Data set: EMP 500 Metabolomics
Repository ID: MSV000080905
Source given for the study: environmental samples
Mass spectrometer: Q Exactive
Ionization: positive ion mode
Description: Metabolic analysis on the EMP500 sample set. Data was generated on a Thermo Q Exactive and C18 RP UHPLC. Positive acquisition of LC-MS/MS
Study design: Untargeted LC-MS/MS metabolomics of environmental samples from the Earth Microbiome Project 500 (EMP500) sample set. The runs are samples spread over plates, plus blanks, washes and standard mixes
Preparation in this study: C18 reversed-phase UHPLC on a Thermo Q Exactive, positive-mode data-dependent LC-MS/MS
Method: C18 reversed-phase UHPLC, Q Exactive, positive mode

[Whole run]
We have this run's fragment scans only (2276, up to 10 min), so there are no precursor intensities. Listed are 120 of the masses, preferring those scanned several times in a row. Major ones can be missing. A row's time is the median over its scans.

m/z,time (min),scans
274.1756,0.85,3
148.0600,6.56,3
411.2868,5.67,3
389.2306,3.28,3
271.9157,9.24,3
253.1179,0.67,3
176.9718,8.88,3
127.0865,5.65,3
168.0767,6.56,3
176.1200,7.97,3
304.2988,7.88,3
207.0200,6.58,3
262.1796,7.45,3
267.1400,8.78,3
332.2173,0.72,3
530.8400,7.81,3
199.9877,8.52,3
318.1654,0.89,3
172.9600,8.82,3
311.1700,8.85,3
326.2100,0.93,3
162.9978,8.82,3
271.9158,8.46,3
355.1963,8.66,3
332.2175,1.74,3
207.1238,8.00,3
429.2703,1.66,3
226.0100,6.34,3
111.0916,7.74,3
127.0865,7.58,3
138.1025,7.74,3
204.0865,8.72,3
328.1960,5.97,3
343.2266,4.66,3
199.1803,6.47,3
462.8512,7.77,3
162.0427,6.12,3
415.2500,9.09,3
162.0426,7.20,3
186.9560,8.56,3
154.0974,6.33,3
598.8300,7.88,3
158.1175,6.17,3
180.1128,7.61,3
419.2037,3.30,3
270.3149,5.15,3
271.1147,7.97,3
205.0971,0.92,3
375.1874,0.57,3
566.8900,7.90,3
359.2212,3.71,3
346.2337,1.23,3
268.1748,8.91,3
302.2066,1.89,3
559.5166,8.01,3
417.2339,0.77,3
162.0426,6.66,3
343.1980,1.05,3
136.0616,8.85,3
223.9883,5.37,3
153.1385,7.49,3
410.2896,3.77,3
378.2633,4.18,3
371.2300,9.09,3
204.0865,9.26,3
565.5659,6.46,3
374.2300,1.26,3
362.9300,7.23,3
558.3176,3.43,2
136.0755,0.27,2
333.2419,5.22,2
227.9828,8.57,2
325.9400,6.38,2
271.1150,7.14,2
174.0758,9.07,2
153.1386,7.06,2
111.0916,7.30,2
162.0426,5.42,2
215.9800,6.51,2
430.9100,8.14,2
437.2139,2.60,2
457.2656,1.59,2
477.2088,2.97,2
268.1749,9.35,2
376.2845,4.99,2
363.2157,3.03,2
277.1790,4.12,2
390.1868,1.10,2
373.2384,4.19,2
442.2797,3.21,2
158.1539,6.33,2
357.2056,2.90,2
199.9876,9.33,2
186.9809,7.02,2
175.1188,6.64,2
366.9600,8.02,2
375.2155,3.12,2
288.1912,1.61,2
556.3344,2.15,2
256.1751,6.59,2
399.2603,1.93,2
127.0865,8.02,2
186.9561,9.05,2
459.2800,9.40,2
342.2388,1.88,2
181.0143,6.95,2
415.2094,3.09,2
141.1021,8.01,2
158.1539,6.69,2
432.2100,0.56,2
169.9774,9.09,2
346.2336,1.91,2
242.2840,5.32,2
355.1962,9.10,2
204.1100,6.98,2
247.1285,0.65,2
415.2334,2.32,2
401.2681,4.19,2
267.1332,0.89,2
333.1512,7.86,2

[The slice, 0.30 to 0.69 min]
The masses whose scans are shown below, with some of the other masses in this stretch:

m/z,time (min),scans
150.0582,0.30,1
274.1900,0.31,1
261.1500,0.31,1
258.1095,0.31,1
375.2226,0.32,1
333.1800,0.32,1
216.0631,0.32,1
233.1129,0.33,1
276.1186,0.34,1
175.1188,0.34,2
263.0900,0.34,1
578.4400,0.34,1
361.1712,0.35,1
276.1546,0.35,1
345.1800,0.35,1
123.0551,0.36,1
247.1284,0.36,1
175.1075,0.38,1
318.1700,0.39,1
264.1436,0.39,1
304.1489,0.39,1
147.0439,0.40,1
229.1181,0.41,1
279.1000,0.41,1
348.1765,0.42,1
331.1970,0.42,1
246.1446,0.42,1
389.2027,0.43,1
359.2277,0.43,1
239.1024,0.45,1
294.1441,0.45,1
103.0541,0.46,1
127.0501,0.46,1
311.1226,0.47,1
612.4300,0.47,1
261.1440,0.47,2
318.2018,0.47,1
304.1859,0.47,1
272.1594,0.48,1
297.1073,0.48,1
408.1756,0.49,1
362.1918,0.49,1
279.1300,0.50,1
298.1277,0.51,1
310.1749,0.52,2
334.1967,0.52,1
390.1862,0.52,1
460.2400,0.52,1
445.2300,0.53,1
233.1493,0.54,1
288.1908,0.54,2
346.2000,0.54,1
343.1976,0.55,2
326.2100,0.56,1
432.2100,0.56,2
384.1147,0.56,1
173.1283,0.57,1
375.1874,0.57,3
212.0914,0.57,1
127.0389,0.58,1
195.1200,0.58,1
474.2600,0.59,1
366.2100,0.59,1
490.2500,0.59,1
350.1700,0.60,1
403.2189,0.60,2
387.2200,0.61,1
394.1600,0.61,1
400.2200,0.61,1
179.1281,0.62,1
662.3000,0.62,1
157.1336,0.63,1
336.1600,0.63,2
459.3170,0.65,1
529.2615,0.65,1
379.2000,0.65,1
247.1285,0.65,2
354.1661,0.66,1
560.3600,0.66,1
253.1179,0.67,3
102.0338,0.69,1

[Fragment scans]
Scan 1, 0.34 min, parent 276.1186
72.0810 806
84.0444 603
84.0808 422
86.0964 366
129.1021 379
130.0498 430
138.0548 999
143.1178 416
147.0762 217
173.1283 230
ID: Likely formula C10H17N3O6 ([M+H]+, ion C10H18N3O6+). (p = 0.94). Class: Carboxylic acids and derivatives.
Peak formulas, by exact mass: 72.0810 = C4H10N+; 84.0444 = C4H6NO+; 84.0808 = C5H10N+; 86.0964 = C5H12N+; 129.1021 = C6H13N2O+; 130.0498 = C5H8NO3+; 138.0548 = C7H8NO2+; 143.1178 = C7H15N2O+; 147.0762 = C5H11N2O3+; 173.1283 = C8H17N2O2+
Ranked candidates for C10H17N3O6 [M+H]+: Gln-Glu, NC(=O)CCC(N)C(=O)NC(CCC(=O)O)C(=O)O (10%); none of these (90%)

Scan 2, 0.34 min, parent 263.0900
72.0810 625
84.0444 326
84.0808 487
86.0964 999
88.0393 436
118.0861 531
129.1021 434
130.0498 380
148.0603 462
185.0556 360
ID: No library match. Formula: undetermined. Fragments with one fitting formula: 130.0498 C5H8NO3+, 129.1021 C6H13N2O+, 118.0861 C5H12NO2+, 88.0393 C3H6NO2+, 86.0964 C5H12N+, 84.0808 C5H10N+, 84.0444 C4H6NO+, 72.0810 C4H10N+. Often a marker: 86.0964 (leucine or isoleucine immonium), 84.0808 (lysine or pipecolate immonium), 84.0444 (glutamate or glutamine fragment); isomers are possible.

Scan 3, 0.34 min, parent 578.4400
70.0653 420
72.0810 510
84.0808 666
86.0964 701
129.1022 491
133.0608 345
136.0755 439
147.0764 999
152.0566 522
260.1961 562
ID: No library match. Formula: undetermined. Fragments with one fitting formula: 147.0764 C5H11N2O3+, 136.0755 C8H10NO+, 129.1022 C6H13N2O+, 86.0964 C5H12N+, 84.0808 C5H10N+, 72.0810 C4H10N+, 70.0653 C4H8N+. Often a marker: 136.0755 (tyrosine immonium), 86.0964 (leucine or isoleucine immonium), 84.0808 (lysine or pipecolate immonium); isomers are possible.

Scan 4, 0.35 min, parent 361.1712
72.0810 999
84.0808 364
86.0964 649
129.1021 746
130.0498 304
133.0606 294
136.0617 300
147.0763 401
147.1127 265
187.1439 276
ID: Likely formula C14H24N4O7 ([M+H]+, ion C14H25N4O7+). (p = 0.94).
Peak formulas, by exact mass: 72.0810 = C4H10N+; 84.0808 = C5H10N+; 86.0964 = C5H12N+; 129.1021 = C6H13N2O+; 130.0498 = C5H8NO3+; 133.0606 = C4H9N2O3+; 147.0763 = C5H11N2O3+; 147.1127 = C6H15N2O2+; 187.1439 = C9H19N2O2+
Ranked candidates for C14H24N4O7 [M+H]+: Glu-Val-Asn, CC(C)C(NC(=O)C(N)CCC(=O)O)C(=O)NC(CC(N)=O)C(=O)O (9%); Glu-Asn-Val, CC(C)C(NC(=O)C(CC(N)=O)NC(=O)C(N)CCC(=O)O)C(=O)O (3%); none of these (88%)

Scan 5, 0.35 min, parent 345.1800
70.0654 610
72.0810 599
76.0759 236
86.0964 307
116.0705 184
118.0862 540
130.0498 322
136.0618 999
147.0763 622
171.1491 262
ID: Tentative composition C19H25N2O4+. This spectrum alone may not be enough to confirm it. (p = 0.58).
Peak formulas, by exact mass: 70.0654 = C4H8N+; 72.0810 = C4H10N+; 76.0759 = C3H10NO+; 86.0964 = C5H12N+; 116.0705 = C5H10NO2+; 118.0862 = C5H12NO2+; 130.0498 = C5H8NO3+; 147.0763 = C5H11N2O3+; 171.1491 = C9H19N2O+

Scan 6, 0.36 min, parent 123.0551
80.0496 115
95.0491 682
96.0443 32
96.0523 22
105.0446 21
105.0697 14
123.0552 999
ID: Ion formula C6H7N2O+; adduct and structure open.

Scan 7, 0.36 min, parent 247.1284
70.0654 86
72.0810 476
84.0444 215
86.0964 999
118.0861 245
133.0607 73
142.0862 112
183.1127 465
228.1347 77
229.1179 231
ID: Likely formula C10H18N2O5 ([M+H]+, ion C10H19N2O5+). (p = 0.98).
Peak formulas, by exact mass: 70.0654 = C4H8N+; 72.0810 = C4H10N+; 84.0444 = C4H6NO+; 86.0964 = C5H12N+; 118.0861 = C5H12NO2+; 133.0607 = C4H9N2O3+; 142.0862 = C7H12NO2+; 183.1127 = C9H15N2O2+ loss of CH2O2 + H2O; 229.1179 = C10H17N2O4+ loss of H2O
Ranked candidates for C10H18N2O5 [M+H]+: Ile-Asp, CCC(C)C(N)C(=O)NC(CC(=O)O)C(=O)O (13%); Leu-Asp, CC(C)CC(N)C(=O)NC(CC(=O)O)C(=O)O (11%); Asp-Ile, CCC(C)C(NC(=O)C(N)CC(=O)O)C(=O)O (7%); none of these (69%)

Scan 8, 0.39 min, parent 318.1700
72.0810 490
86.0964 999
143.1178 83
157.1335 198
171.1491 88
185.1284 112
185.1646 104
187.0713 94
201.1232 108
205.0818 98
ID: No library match. Formula: undetermined. Fragments with one fitting formula: 171.1491 C9H19N2O+, 157.1335 C8H17N2O+, 143.1178 C7H15N2O+, 86.0964 C5H12N+, 72.0810 C4H10N+. Often a marker: 86.0964 (leucine or isoleucine immonium); isomers are possible.

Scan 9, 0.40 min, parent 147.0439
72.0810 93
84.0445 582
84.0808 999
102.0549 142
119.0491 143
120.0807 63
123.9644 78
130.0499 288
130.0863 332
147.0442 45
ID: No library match. Formula: undetermined. Precursor loses CO to 119.0491. Fragments with one fitting formula: 84.0808 C5H10N+, 84.0445 C4H6NO+, 72.0810 C4H10N+. Often a marker: 84.0808 (lysine or pipecolate immonium), 84.0445 (glutamate or glutamine fragment); isomers are possible.

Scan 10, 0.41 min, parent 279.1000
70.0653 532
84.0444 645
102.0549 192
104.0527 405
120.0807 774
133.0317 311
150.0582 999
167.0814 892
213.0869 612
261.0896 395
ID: [M+H]+ of C10H18N2O5S; a weak lead is Glu-Met, CSCCC(NC(=O)C(N)CCC(=O)O)C(=O)O or something close to it. (p = 0.51).
Peak formulas, by exact mass: 70.0653 = C4H8N+; 84.0444 = C4H6NO+; 102.0549 = C4H8NO2+; 104.0527 = C4H10NS+; 120.0807 = C8H10N+; 133.0317 = C5H9O2S+; 150.0582 = C5H12NO2S+; 167.0814 = C8H11N2O2+; 213.0869 = C9H13N2O4+; 261.0896 = C10H17N2O4S+ loss of H2O

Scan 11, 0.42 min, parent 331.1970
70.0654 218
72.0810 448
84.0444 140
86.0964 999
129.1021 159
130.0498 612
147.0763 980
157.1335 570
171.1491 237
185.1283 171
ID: [M+H]+ of C14H26N4O5; a weak lead is Ile-Ala-Gln, CCC(C)C(N)C(=O)NC(C)C(=O)NC(CCC(N)=O)C(=O)O or something close to it. (p = 0.51).
Peak formulas, by exact mass: 70.0654 = C4H8N+; 72.0810 = C4H10N+; 84.0444 = C4H6NO+; 86.0964 = C5H12N+; 129.1021 = C6H13N2O+; 130.0498 = C5H8NO3+; 147.0763 = C5H11N2O3+; 157.1335 = C8H17N2O+; 171.1491 = C9H19N2O+; 185.1283 = C9H17N2O2+
Ranked candidates for C14H26N4O5 [M+H]+: Ile-Ala-Gln, CCC(C)C(N)C(=O)NC(C)C(=O)NC(CCC(N)=O)C(=O)O (38%); none of these (62%)

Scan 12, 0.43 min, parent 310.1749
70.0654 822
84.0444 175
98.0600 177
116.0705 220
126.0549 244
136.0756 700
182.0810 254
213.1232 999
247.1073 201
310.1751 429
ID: [M+H]+ of C15H23N3O4; probably Pro-Pro-Pro, O=C(O)C1CCCN1C(=O)C1CCCN1C(=O)C1CCCN1 or a near isomer. (p = 0.70). Class: Polypeptides.
Peak formulas, by exact mass: 70.0654 = C4H8N+; 84.0444 = C4H6NO+; 98.0600 = C5H8NO+; 116.0705 = C5H10NO2+; 126.0549 = C6H8NO2+; 136.0756 = C8H10NO+; 182.0810 = C9H12NO3+; 213.1232 = C10H17N2O3+ loss of C5H7NO; 247.1073 = C13H15N2O3+; 310.1751 = C15H24N3O4+ precursor

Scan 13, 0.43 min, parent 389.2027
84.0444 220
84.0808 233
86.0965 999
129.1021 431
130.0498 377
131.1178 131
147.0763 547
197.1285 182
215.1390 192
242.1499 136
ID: Tentative composition C16H29N4O7+. Another ion of the same compound would help confirm this. (p = 0.72).
Peak formulas, by exact mass: 84.0444 = C4H6NO+; 84.0808 = C5H10N+; 86.0965 = C5H12N+; 129.1021 = C6H13N2O+; 130.0498 = C5H8NO3+; 131.1178 = C6H15N2O+; 147.0763 = C5H11N2O3+; 197.1285 = C10H17N2O2+; 215.1390 = C10H19N2O3+; 242.1499 = C11H20N3O3+

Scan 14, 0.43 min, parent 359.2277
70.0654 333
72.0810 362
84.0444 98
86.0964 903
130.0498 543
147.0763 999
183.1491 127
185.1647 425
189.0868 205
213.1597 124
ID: [M+H]+ of C16H30N4O5; a weak lead is Leu-Val-Gln, CC(C)CC(N)C(=O)NC(C(=O)NC(CCC(N)=O)C(=O)O)C(C)C or something close to it. (p = 0.51).
Peak formulas, by exact mass: 70.0654 = C4H8N+; 72.0810 = C4H10N+; 84.0444 = C4H6NO+; 86.0964 = C5H12N+; 130.0498 = C5H8NO3+; 147.0763 = C5H11N2O3+; 183.1491 = C10H19N2O+; 185.1647 = C10H21N2O+; 189.0868 = C7H13N2O4+; 213.1597 = C11H21N2O2+

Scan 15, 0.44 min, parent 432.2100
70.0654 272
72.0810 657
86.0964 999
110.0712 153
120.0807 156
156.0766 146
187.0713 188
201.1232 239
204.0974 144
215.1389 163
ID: Tentative composition C17H30N5O8+. This scan alone may not settle the call. (p = 0.58).
Peak formulas, by exact mass: 70.0654 = C4H8N+; 72.0810 = C4H10N+; 86.0964 = C5H12N+; 110.0712 = C5H8N3+; 120.0807 = C8H10N+; 156.0766 = C6H10N3O2+; 187.0713 = C7H11N2O4+; 201.1232 = C9H17N2O3+; 204.0974 = C7H14N3O4+; 215.1389 = C10H19N2O3+

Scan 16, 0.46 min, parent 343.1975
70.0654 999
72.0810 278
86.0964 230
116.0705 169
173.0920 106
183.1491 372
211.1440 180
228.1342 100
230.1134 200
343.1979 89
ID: Likely formula C15H26N4O5 ([M+H]+, ion C15H27N4O5+). This scan alone may not settle the call. (p = 0.90).
Peak formulas, by exact mass: 70.0654 = C4H8N+; 72.0810 = C4H10N+; 86.0964 = C5H12N+; 116.0705 = C5H10NO2+; 173.0920 = C7H13N2O3+; 183.1491 = C10H19N2O+; 211.1440 = C11H19N2O2+; 228.1342 = C10H18N3O3+; 230.1134 = C9H16N3O4+; 343.1979 = C15H27N4O5+ precursor
Ranked candidates for C15H26N4O5 [M+H]+: Val-Gln-Pro, CC(C)C(N)C(=O)NC(CCC(N)=O)C(=O)N1CCCC1C(=O)O (44%); none of these (56%)

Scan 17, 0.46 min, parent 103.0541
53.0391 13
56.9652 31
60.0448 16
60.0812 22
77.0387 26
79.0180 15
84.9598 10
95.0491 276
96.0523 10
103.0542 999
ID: Ion formula C8H7+; adduct and structure open. This scan alone may not settle the call.

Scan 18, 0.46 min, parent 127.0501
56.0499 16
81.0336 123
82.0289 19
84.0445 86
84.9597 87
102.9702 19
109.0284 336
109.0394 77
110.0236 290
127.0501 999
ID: Likely Thymine, Cc1cnc(O)nc1O (C5H6N2O2, [M+H]+).

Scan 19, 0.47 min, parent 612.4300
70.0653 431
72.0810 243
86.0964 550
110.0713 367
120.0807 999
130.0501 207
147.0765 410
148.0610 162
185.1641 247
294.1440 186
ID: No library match. Formula: undetermined. Fragments with one fitting formula: 147.0765 C5H11N2O3+, 130.0501 C5H8NO3+, 120.0807 C8H10N+, 110.0713 C5H8N3+, 86.0964 C5H12N+, 72.0810 C4H10N+, 70.0653 C4H8N+. Often a marker: 120.0807 (phenylalanine immonium), 110.0713 (histidine immonium), 86.0964 (leucine or isoleucine immonium); isomers are possible.

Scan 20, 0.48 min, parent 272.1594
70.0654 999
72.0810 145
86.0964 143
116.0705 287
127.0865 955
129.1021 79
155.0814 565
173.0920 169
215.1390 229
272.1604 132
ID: [M+H]+ of C12H21N3O4; a weak lead is Gly-Pro-Val, CC(C)C(NC(=O)C1CCCN1C(=O)CN)C(=O)O or something close to it. (p = 0.67). Class: Polypeptides.
Peak formulas, by exact mass: 70.0654 = C4H8N+; 72.0810 = C4H10N+; 86.0964 = C5H12N+; 116.0705 = C5H10NO2+; 127.0865 = C6H11N2O+; 129.1021 = C6H13N2O+; 155.0814 = C7H11N2O2+; 173.0920 = C7H13N2O3+ loss of C5H9NO; 215.1390 = C10H19N2O3+ loss of C2H3NO; 272.1604 = C12H22N3O4+ precursor

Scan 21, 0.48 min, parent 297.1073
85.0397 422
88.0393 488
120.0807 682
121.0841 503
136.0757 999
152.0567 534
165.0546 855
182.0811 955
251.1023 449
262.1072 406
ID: [M+H]+ of C13H16N2O6; a weak lead is Aspartyltyrosine, NC(CC(=O)O)C(=O)NC(Cc1ccc(O)cc1)C(=O)O or something close to it. (p = 0.69).
Peak formulas, by exact mass: 85.0397 = C3H5N2O+; 88.0393 = C3H6NO2+; 120.0807 = C8H10N+; 136.0757 = C8H10NO+; 165.0546 = C9H9O3+; 182.0811 = C9H12NO3+; 251.1023 = C12H15N2O4+ loss of CH2O2

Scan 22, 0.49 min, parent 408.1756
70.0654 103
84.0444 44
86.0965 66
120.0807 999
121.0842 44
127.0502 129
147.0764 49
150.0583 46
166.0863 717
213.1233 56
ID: Likely formula C19H25N3O7 ([M+H]+, ion C19H26N3O7+). (p = 0.74).
Peak formulas, by exact mass: 70.0654 = C4H8N+; 84.0444 = C4H6NO+; 86.0965 = C5H12N+; 120.0807 = C8H10N+; 127.0502 = C5H7N2O2+; 147.0764 = C5H11N2O3+; 166.0863 = C9H12NO2+; 213.1233 = C10H17N2O3+

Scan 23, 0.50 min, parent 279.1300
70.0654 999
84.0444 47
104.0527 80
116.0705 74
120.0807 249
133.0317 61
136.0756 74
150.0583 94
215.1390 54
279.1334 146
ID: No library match. Formula: undetermined. Fragments with one fitting formula: 136.0756 C8H10NO+, 120.0807 C8H10N+, 116.0705 C5H10NO2+, 70.0654 C4H8N+. Often a marker: 120.0807 (phenylalanine immonium), 70.0654 (proline immonium); isomers are possible.

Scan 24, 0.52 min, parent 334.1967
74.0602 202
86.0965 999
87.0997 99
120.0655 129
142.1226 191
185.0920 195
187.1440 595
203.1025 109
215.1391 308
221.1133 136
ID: [M+H]+ of C14H27N3O6; a weak lead is Leu-Thr-Thr, CC(C)CC(N)C(=O)NC(C(=O)NC(C(=O)O)C(C)O)C(C)O or something close to it. (p = 0.51).
Peak formulas, by exact mass: 74.0602 = C3H8NO+; 86.0965 = C5H12N+; 120.0655 = C4H10NO3+; 142.1226 = C8H16NO+; 185.0920 = C8H13N2O3+; 187.1440 = C9H19N2O2+; 203.1025 = C8H15N2O4+; 215.1391 = C10H19N2O3+; 221.1133 = C8H17N2O5+
Ranked candidates for C14H27N3O6 [M+H]+: Leu-Thr-Thr, CC(C)CC(N)C(=O)NC(C(=O)NC(C(=O)O)C(C)O)C(C)O (28%); Ile-Thr-Thr, CCC(C)C(N)C(=O)NC(C(=O)NC(C(=O)O)C(C)O)C(C)O (8%); none of these (64%)

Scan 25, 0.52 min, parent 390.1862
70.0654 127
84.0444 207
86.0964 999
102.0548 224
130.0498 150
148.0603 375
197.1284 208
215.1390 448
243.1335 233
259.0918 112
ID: [M+H]+ of C16H27N3O8; a weak lead is Leu-Glu-Glu, CC(C)CC(N)C(=O)NC(CCC(=O)O)C(=O)NC(CCC(=O)O)C(=O)O or something close to it. (p = 0.52). Class: Polypeptides.
Peak formulas, by exact mass: 70.0654 = C4H8N+; 84.0444 = C4H6NO+; 86.0964 = C5H12N+; 102.0548 = C4H8NO2+; 130.0498 = C5H8NO3+; 148.0603 = C5H10NO4+; 197.1284 = C10H17N2O2+; 215.1390 = C10H19N2O3+; 243.1335 = C11H19N2O4+; 259.0918 = C10H15N2O6+
Ranked candidates for C16H27N3O8 [M+H]+: Leu-Glu-Glu, CC(C)CC(N)C(=O)NC(CCC(=O)O)C(=O)NC(CCC(=O)O)C(=O)O (40%); Ile-Glu-Glu, CCC(C)C(N)C(=O)NC(CCC(=O)O)C(=O)NC(CCC(=O)O)C(=O)O (6%); none of these (54%)

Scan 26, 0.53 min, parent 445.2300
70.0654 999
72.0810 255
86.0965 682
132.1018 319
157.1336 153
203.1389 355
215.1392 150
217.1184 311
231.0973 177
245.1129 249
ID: Tentative composition C19H33N4O8+. (p = 0.76).
Peak formulas, by exact mass: 70.0654 = C4H8N+; 72.0810 = C4H10N+; 86.0965 = C5H12N+; 132.1018 = C6H14NO2+; 157.1336 = C8H17N2O+; 203.1389 = C9H19N2O3+; 215.1392 = C10H19N2O3+; 217.1184 = C9H17N2O4+; 231.0973 = C9H15N2O5+; 245.1129 = C10H17N2O5+

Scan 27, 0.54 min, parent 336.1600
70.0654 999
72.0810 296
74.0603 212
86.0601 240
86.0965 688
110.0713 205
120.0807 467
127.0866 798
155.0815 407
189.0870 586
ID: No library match. Formula: undetermined. Fragments with one fitting formula: 155.0815 C7H11N2O2+, 127.0866 C6H11N2O+, 120.0807 C8H10N+, 110.0713 C5H8N3+, 86.0965 C5H12N+, 86.0601 C4H8NO+, 74.0603 C3H8NO+, 72.0810 C4H10N+, 70.0654 C4H8N+. Often a marker: 120.0807 (phenylalanine immonium), 110.0713 (histidine immonium), 86.0965 (leucine or isoleucine immonium); isomers are possible.

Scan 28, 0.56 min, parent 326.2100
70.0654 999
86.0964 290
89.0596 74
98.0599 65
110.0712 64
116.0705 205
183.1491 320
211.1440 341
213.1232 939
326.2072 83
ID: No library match. Tentative formulas, best first: C13H32N3O4S+ 0.13. Fragments with one fitting formula: 116.0705 C5H10NO2+, 110.0712 C5H8N3+, 98.0599 C5H8NO+, 89.0596 C4H9O2+, 86.0964 C5H12N+, 70.0654 C4H8N+. Often a marker: 86.0964 (leucine or isoleucine immonium), 70.0654 (proline immonium); isomers are possible.

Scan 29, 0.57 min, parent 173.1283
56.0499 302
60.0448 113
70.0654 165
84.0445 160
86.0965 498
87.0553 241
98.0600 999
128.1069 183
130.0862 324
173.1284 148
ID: Tentative composition C8H17N2O2+. (p = 0.67).
Peak formulas, by exact mass: 56.0499 = C3H6N+; 60.0448 = C2H6NO+; 70.0654 = C4H8N+; 84.0445 = C4H6NO+ loss of C4H11NO; 86.0965 = C5H12N+ loss of C3H5NO2; 87.0553 = C3H7N2O+ loss of C5H10O; 98.0600 = C5H8NO+ loss of C3H9NO; 128.1069 = C7H14NO+ loss of CH3NO; 130.0862 = C6H12NO2+ loss of C2H5N; 173.1284 = C8H17N2O2+ precursor

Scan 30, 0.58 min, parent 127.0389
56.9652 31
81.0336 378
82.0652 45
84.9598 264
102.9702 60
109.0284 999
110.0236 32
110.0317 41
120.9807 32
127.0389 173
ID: Ion formula C6H7O3+; adduct and structure open. (p = 1.00).
Peak formulas, by exact mass: 81.0336 = C5H5O+ loss of CH2O2; 109.0284 = C6H5O2+ loss of H2O; 127.0389 = C6H7O3+ precursor

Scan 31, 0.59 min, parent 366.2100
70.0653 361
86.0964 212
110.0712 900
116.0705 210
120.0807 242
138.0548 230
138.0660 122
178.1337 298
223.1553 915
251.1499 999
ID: Tentative composition C14H33NNaO8+. Another ion of the same compound would help confirm this. (p = 0.87).
Peak formulas, by exact mass: 70.0653 = C4H8N+; 86.0964 = C5H12N+; 116.0705 = C5H10NO2+; 120.0807 = C8H10N+; 138.0548 = C7H8NO2+

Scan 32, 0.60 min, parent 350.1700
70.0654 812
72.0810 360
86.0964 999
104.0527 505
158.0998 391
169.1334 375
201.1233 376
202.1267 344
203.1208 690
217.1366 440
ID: Tentative composition C17H24N3O5+. This spectrum alone may not be enough to confirm it. (p = 0.56).
Peak formulas, by exact mass: 70.0654 = C4H8N+; 72.0810 = C4H10N+; 86.0964 = C5H12N+; 169.1334 = C9H17N2O+; 201.1233 = C9H17N2O3+
Ranked candidates for C17H23N3O5 [M+H]+: Pro-Tyr-Ala, CC(NC(=O)C(Cc1ccc(O)cc1)NC(=O)C1CCCN1)C(=O)O (35%); none of these (65%)

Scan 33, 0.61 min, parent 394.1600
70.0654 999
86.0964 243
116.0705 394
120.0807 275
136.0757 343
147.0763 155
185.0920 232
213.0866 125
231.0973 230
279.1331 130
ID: [M+H]+ of C18H23N3O7; a weak lead is Asp-Pro-Tyr, NC(CC(=O)O)C(=O)N1CCCC1C(=O)NC(Cc1ccc(O)cc1)C(=O)O or something close to it. (p = 0.52).
Peak formulas, by exact mass: 70.0654 = C4H8N+; 86.0964 = C5H12N+; 116.0705 = C5H10NO2+; 120.0807 = C8H10N+; 136.0757 = C8H10NO+; 147.0763 = C5H11N2O3+; 185.0920 = C8H13N2O3+; 213.0866 = C9H13N2O4+; 231.0973 = C9H15N2O5+; 279.1331 = C14H19N2O4+
Ranked candidates for C18H23N3O7 [M+H]+: Asp-Pro-Tyr, NC(CC(=O)O)C(=O)N1CCCC1C(=O)NC(Cc1ccc(O)cc1)C(=O)O (38%); Asp-Tyr-Pro, NC(CC(=O)O)C(=O)NC(Cc1ccc(O)cc1)C(=O)N1CCCC1C(=O)O (3%); none of these (59%)

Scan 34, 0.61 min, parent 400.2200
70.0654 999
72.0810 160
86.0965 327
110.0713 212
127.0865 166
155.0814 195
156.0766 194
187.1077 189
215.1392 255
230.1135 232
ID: Likely formula C17H29N5O6 ([M+H]+, ion C17H30N5O6+). (p = 0.88).
Peak formulas, by exact mass: 70.0654 = C4H8N+; 72.0810 = C4H10N+; 86.0965 = C5H12N+; 110.0713 = C5H8N3+; 127.0865 = C6H11N2O+; 155.0814 = C7H11N2O2+; 156.0766 = C6H10N3O2+; 187.1077 = C8H15N2O3+; 215.1392 = C10H19N2O3+; 230.1135 = C9H16N3O4+

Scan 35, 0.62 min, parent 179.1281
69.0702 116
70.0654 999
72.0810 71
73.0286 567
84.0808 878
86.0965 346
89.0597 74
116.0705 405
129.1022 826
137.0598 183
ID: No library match. Formula: undetermined. Fragments with one fitting formula: 89.0597 C4H9O2+, 86.0965 C5H12N+, 84.0808 C5H10N+, 72.0810 C4H10N+, 70.0654 C4H8N+. Often a marker: 86.0965 (leucine or isoleucine immonium), 84.0808 (lysine or pipecolate immonium), 70.0654 (proline immonium); isomers are possible.

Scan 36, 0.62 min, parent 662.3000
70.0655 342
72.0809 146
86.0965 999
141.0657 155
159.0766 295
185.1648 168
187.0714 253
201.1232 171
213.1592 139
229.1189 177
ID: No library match. Formula: undetermined. Fragments with one fitting formula: 159.0766 C6H11N2O3+, 141.0657 C6H9N2O2+, 86.0965 C5H12N+, 72.0809 C4H10N+, 70.0655 C4H8N+. Often a marker: 86.0965 (leucine or isoleucine immonium), 70.0655 (proline immonium); isomers are possible.

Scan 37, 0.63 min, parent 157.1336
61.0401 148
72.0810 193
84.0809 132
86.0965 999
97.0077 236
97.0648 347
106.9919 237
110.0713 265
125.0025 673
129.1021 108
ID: Tentative composition C8H17N2O+. (p = 0.59).
Peak formulas, by exact mass: 72.0810 = C4H10N+ loss of C4H7NO; 84.0809 = C5H10N+ loss of C3H7NO; 86.0965 = C5H12N+ loss of C3H5NO; 97.0648 = C6H9O+ loss of C2H8N2; 129.1021 = C6H13N2O+ loss of C2H4

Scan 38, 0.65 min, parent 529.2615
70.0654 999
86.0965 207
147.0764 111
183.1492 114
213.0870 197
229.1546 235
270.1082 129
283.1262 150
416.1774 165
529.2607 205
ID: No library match. Formula: undetermined. Fragments with one fitting formula: 147.0764 C5H11N2O3+, 86.0965 C5H12N+, 70.0654 C4H8N+. Often a marker: 86.0965 (leucine or isoleucine immonium), 70.0654 (proline immonium); isomers are possible.

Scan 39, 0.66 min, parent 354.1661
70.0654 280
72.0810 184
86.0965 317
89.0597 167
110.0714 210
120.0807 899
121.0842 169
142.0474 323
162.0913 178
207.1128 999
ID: [M+H]+ of C16H23N3O6; a weak lead is Ser-Phe-Thr, CC(O)C(NC(=O)C(Cc1ccccc1)NC(=O)C(N)CO)C(=O)O or something close to it. (p = 0.51).
Peak formulas, by exact mass: 70.0654 = C4H8N+; 72.0810 = C4H10N+; 86.0965 = C5H12N+; 89.0597 = C4H9O2+; 110.0714 = C5H8N3+; 120.0807 = C8H10N+; 162.0913 = C10H12NO+; 207.1128 = C11H15N2O2+

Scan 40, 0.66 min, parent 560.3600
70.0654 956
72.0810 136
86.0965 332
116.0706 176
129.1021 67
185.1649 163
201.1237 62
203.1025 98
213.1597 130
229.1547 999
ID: Tentative composition C29H54NO7S+. This spectrum alone may not be enough to confirm it. (p = 0.64)

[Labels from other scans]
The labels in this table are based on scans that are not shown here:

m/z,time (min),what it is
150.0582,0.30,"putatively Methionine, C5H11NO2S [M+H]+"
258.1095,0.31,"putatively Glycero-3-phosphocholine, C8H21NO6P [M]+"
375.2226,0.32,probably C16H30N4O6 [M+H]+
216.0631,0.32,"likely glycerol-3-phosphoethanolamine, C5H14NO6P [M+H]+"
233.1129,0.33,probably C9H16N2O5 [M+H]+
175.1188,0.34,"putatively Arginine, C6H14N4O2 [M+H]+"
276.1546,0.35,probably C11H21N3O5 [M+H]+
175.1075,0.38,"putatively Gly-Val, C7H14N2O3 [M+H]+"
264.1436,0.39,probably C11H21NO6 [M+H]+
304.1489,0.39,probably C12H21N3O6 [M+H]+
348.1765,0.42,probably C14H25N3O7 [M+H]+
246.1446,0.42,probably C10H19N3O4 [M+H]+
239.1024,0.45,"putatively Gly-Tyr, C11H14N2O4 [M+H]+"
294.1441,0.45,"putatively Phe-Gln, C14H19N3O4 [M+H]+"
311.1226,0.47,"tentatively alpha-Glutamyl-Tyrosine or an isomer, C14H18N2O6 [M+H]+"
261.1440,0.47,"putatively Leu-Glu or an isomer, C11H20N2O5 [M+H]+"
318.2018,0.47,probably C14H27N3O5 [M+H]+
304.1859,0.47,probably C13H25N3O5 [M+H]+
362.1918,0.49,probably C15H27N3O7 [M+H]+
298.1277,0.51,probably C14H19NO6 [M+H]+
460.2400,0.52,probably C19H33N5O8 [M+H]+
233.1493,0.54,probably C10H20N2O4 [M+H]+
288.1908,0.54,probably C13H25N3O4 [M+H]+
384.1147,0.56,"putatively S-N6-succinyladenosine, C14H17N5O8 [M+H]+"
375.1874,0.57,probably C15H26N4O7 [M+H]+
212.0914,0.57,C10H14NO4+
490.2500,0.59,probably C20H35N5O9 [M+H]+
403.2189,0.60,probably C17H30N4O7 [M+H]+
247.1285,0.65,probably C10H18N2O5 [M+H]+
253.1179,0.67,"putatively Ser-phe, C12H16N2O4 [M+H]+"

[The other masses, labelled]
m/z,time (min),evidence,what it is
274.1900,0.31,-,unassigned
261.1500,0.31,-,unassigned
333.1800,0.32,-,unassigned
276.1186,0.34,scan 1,probably C10H17N3O6 [M+H]+
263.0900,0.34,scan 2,unassigned
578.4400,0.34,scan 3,unassigned
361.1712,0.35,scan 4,probably C14H24N4O7 [M+H]+
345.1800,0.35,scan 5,tentatively C19H25N2O4+
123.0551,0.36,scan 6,probably C6H7N2O+
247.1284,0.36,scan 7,probably C10H18N2O5 [M+H]+
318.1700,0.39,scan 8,unassigned
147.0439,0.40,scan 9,unassigned
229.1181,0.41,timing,probably [M+H-H2O]+ of the molecule that gives 247.1284 (C10H18N2O5)
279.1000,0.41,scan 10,"tentatively Glu-Met or an isomer, C10H18N2O5S [M+H]+"
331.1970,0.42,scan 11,"tentatively Ile-Ala-Gln or an isomer, C14H26N4O5 [M+H]+"
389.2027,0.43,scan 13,tentatively C16H29N4O7+
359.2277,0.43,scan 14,"tentatively Leu-Val-Gln or an isomer, C16H30N4O5 [M+H]+"
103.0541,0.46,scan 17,probably C8H7+
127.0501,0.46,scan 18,"likely Thymine, C5H6N2O2 [M+H]+"
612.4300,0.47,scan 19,unassigned
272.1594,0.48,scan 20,"tentatively Gly-Pro-Val or an isomer, C12H21N3O4 [M+H]+"
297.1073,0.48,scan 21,"tentatively Aspartyltyrosine or an isomer, C13H16N2O6 [M+H]+"
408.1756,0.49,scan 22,probably C19H25N3O7 [M+H]+
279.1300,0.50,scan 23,unassigned
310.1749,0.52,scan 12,"likely Pro-Pro-Pro or an isomer, C15H23N3O4 [M+H]+"
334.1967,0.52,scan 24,"tentatively Leu-Thr-Thr or an isomer, C14H27N3O6 [M+H]+"
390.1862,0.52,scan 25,"tentatively Leu-Glu-Glu or an isomer, C16H27N3O8 [M+H]+"
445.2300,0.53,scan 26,tentatively C19H33N4O8+
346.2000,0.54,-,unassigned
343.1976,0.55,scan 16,probably C15H26N4O5 [M+H]+
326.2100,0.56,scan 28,unassigned
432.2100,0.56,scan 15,tentatively C17H30N5O8+
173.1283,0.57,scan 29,tentatively C8H17N2O2+
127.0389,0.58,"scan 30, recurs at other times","C6H7O3+ (perhaps background, or a peak's tail)"
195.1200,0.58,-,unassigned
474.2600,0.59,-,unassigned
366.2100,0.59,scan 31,tentatively C14H33NNaO8+
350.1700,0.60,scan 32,tentatively C17H24N3O5+
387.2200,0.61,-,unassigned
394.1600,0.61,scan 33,"tentatively Asp-Pro-Tyr or an isomer, C18H23N3O7 [M+H]+"
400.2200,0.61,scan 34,probably C17H29N5O6 [M+H]+
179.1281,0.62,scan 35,unassigned
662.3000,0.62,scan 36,unassigned
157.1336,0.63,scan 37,tentatively C8H17N2O+
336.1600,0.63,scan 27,unassigned
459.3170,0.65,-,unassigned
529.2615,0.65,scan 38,unassigned
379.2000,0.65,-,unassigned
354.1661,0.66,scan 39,"tentatively Ser-Phe-Thr or an isomer, C16H23N3O6 [M+H]+"
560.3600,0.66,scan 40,tentatively C29H54NO7S+
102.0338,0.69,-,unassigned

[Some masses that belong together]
- At 0.36 min, 2 masses probably come from one molecule, C10H18N2O5: 247.1284 [M+H]+ and 229.1181 [M+H-H2O]+.